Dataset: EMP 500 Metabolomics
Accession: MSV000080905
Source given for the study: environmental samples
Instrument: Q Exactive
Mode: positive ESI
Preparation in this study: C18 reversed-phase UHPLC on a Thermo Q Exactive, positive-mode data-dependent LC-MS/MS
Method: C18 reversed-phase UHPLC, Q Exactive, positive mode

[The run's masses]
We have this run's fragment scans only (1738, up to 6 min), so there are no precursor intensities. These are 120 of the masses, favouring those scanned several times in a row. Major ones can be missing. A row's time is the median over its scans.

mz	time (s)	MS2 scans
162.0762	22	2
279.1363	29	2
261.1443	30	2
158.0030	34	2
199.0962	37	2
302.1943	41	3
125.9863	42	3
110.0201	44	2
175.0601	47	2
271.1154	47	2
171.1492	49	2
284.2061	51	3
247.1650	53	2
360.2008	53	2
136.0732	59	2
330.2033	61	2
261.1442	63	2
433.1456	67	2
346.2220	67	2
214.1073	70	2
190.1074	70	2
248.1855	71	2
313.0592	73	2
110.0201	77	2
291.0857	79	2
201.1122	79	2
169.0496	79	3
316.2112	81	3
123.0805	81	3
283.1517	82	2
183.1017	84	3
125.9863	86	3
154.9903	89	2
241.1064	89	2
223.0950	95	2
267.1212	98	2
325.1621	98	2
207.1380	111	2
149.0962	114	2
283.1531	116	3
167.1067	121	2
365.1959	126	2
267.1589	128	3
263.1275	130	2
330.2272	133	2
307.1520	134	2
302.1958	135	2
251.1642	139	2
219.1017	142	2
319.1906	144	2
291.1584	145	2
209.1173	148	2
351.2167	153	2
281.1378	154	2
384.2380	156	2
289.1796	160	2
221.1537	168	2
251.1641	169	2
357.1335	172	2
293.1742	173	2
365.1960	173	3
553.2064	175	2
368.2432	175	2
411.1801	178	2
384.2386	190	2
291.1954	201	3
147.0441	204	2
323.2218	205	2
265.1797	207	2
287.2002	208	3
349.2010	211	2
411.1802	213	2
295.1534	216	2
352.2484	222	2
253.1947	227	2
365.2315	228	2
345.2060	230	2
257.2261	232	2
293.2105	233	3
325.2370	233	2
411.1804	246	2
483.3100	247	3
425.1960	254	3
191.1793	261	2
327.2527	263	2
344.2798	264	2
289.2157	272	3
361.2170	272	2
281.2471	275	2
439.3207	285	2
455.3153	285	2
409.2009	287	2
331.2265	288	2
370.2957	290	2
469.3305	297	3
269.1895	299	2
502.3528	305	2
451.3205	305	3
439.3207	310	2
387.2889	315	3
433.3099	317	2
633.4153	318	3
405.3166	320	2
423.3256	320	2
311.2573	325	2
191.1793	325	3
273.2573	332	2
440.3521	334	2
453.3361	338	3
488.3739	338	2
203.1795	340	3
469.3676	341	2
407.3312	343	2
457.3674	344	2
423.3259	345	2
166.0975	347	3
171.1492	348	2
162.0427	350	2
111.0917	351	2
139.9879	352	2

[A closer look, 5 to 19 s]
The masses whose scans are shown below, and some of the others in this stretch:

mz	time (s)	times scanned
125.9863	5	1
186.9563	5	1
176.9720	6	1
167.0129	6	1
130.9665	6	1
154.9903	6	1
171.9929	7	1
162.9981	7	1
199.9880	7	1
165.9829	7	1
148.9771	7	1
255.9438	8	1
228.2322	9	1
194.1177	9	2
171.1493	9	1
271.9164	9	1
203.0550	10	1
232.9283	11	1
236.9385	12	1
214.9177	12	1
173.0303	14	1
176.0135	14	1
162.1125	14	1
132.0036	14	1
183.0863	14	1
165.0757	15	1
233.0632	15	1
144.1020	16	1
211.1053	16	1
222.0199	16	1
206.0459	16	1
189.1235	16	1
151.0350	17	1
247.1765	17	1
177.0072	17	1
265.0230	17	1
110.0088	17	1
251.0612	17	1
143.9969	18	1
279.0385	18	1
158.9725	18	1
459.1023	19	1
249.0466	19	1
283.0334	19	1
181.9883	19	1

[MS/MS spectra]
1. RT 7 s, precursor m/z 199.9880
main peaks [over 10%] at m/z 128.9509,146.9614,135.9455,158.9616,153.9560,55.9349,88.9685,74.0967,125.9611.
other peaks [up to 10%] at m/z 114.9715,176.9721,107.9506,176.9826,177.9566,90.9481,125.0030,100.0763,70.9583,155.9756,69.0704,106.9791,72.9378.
Reads as inorganic or metal-containing ion.

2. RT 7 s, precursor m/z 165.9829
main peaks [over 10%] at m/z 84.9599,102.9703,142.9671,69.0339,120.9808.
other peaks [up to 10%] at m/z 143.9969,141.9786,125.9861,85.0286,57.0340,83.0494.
Reads as inorganic or metal-containing ion.

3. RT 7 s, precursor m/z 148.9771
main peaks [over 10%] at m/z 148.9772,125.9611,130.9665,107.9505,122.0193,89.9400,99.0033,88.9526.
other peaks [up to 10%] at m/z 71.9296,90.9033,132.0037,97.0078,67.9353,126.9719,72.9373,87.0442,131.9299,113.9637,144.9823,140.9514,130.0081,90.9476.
Reads as inorganic or metal-containing ion.

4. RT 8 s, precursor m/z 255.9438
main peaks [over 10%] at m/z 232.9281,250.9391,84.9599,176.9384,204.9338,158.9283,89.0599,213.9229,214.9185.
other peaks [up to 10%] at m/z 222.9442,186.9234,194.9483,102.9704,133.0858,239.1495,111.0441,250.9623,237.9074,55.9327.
Reads as inorganic or metal-containing ion.

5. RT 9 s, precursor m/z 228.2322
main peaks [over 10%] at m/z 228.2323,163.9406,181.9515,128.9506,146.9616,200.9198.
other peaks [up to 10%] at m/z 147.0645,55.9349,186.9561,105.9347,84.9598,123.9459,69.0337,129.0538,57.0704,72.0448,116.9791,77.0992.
Reads as inorganic or metal-containing ion.

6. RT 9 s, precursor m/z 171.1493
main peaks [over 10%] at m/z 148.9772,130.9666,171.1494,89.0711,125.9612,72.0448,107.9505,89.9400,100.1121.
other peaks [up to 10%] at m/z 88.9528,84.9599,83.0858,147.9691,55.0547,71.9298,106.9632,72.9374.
Tentative composition C9H19N2O+. Much of the strong signal is not assigned to this ion.

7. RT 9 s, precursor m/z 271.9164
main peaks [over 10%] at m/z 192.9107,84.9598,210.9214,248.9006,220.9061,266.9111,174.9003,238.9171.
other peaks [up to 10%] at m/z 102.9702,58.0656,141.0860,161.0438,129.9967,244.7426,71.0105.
Reads as inorganic or metal-containing ion.

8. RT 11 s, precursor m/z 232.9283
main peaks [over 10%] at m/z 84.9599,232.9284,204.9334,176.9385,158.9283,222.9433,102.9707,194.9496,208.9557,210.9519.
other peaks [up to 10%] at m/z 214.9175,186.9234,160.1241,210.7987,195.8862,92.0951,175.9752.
Reads as inorganic or metal-containing ion.

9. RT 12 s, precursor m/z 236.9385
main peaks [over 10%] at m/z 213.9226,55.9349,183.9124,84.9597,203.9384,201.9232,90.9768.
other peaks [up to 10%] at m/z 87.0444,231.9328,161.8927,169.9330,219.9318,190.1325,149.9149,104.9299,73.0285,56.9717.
Reads as inorganic or metal-containing ion.

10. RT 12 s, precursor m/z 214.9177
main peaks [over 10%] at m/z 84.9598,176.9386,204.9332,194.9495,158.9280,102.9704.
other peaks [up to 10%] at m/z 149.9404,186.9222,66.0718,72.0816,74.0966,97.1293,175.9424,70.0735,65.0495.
Reads as inorganic or metal-containing ion.

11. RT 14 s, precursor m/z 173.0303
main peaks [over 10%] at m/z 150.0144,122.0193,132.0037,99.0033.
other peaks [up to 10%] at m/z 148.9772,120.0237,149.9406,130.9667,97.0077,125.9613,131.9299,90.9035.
Reads as inorganic or metal-containing ion. This scan alone may not settle the call.

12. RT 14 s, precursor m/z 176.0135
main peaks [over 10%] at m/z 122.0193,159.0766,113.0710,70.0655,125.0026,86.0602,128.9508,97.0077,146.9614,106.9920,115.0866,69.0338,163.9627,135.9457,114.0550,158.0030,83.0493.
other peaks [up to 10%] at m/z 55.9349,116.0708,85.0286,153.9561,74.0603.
Neutral losses: H2O to 158.0030. By mass alone: 85.0286 C4H5O2+.

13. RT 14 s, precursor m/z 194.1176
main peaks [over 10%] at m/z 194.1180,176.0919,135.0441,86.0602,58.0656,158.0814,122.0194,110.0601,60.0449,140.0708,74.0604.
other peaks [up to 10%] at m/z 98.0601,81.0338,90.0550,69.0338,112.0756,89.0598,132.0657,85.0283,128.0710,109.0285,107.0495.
Neutral losses: C3H9N to 135.0441. C11H16NO2+; most likely C11H15NO2 as [M+H]+. No structure assigned.

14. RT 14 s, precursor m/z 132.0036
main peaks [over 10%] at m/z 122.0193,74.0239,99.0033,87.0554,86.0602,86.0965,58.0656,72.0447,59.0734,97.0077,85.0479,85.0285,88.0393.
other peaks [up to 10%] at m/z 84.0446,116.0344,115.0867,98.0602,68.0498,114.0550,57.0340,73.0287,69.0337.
No annotation.

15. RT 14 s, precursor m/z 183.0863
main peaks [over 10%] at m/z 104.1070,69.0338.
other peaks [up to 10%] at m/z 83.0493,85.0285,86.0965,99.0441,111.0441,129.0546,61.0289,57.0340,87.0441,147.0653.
[M+H]+ of C6H14O6; probably Mannitol, OCC(O)C(O)C(O)C(O)CO or a near isomer. Much of the strong signal is not assigned to this ion.

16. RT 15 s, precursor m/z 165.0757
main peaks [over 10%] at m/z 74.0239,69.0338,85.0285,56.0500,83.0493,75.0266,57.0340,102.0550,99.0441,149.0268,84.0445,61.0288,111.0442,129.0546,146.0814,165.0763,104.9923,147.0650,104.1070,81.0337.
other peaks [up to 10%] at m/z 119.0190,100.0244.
Neutral losses: H2O to 147.0650, 2 H2O to 129.0546, 3 H2O to 111.0442. C6H13O5+; most likely C6H12O5 as [M+H]+. No structure assigned.

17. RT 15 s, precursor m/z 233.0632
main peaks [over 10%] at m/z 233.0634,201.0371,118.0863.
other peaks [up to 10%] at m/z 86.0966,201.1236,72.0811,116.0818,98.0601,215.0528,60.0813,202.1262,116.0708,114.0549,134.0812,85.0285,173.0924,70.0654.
Neutral losses: H2O to 215.0528, CH4O to 201.0371. By mass alone: 98.0601 C5H8NO+.

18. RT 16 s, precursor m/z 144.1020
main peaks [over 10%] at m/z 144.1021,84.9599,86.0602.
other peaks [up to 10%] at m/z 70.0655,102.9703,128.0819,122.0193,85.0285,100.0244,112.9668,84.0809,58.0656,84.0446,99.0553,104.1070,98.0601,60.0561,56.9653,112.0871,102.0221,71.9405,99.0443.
The ion is C7H14NO2+. This scan alone may not settle the call.

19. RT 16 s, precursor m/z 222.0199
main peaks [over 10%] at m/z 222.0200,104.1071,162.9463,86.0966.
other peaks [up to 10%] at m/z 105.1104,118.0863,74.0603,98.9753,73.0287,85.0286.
Neutral losses: C3H9N to 162.9463. Tentative composition C5H13KNO4S+. This ion alone may not settle the call.

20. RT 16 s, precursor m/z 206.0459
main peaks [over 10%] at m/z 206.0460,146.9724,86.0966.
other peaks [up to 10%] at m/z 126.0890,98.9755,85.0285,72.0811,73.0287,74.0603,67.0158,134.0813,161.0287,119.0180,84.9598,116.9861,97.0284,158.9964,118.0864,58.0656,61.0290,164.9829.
Neutral losses: C3H9N to 146.9724. Likely choline sulfate, C[N+](C)(C)CCOS(=O)(=O)[O-] (C5H13NO4S, [M+Na]+).
Ranked candidates for C5H13NO4S [M+Na]+: choline sulfate, C[N+](C)(C)CCOS(=O)(=O)[O-] 0.77 | not listed 0.23

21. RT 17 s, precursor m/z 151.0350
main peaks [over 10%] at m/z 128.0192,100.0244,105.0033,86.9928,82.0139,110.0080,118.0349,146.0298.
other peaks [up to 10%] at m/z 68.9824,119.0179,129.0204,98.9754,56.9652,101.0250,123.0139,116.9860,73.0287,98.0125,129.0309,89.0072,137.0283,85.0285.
Reads as magnesium adduct ion (MgC5H7N2O2+).

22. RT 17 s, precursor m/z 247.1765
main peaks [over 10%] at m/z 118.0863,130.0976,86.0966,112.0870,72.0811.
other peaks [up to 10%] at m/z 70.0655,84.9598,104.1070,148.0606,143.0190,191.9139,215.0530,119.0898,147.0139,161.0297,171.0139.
By mass alone: 118.0863 C5H12NO2+, 112.0870 C5H10N3+, 86.0966 C5H12N+, 72.0811 C4H10N+, 70.0655 C4H8N+. Formula candidates: C10H23N4O3+, score 0.29.

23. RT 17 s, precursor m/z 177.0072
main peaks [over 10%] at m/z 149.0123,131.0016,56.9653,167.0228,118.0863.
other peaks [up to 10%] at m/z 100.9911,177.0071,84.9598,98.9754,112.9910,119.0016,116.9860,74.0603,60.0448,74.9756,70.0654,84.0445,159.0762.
Reads as calcium adduct ion (CaC4H9O5+).

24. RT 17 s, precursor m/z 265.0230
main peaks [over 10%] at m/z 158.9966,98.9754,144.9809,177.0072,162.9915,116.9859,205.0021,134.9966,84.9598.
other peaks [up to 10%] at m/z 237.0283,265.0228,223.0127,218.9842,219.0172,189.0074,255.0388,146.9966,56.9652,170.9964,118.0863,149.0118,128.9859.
Reads as calcium adduct ion (CaC7H13O8+).

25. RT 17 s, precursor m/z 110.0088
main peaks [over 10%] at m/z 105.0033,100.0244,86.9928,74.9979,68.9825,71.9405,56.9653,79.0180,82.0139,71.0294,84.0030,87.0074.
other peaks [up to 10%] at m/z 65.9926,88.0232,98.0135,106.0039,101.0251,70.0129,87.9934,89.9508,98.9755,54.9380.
Reads as magnesium adduct ion (MgC3H4NO2+).

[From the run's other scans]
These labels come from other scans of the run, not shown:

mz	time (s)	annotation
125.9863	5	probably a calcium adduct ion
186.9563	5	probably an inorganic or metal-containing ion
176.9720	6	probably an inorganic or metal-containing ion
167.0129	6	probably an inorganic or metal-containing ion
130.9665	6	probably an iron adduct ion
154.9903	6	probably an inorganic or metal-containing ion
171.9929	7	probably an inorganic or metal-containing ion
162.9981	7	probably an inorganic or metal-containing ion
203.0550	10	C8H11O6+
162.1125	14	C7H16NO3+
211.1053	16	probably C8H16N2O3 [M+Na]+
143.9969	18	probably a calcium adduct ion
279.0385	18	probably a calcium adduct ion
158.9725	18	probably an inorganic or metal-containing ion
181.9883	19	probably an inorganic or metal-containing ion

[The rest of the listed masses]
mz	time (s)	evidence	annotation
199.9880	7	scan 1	probably an inorganic or metal-containing ion
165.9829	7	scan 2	probably an inorganic or metal-containing ion
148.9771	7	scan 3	probably an inorganic or metal-containing ion
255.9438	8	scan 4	probably an inorganic or metal-containing ion
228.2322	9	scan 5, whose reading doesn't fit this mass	no label
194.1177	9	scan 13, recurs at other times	probably C11H15NO2 [M+H]+ (perhaps background, or a peak's tail)
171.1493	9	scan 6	tentatively C9H19N2O+ (the spectrum may be mixed)
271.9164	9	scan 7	probably an inorganic or metal-containing ion
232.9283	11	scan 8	probably an inorganic or metal-containing ion
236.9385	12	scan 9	probably an inorganic or metal-containing ion
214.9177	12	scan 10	probably an inorganic or metal-containing ion
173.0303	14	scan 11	probably an inorganic or metal-containing ion
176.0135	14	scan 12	no label
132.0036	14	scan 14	no label
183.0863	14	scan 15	likely Mannitol or an isomer, C6H14O6 [M+H]+ (the spectrum may be mixed)
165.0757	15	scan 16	probably C6H12O5 [M+H]+
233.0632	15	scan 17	no label
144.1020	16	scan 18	probably C7H14NO2+
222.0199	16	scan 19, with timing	probably [M+K]+ of the molecule that gives 206.0459 (likely choline sulfate)
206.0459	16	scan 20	likely choline sulfate, C5H13NO4S [M+Na]+
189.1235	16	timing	probably [M+H]+ of the molecule that gives 211.1053 (C8H16N2O3)
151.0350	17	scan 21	probably a magnesium adduct ion
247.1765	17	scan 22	no label
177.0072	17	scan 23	probably a calcium adduct ion
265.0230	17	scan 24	probably a calcium adduct ion
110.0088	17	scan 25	probably a magnesium adduct ion
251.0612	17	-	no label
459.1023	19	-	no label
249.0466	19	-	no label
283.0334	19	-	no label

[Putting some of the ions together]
- At 16 s, 2 masses probably come from one molecule, C8H16N2O3: 211.1053 [M+Na]+ and 189.1235 [M+H]+.
- At 16 s, 2 masses probably come from one molecule, likely choline sulfate (C5H13NO4S): 206.0459 [M+Na]+ and 222.0199 [M+K]+.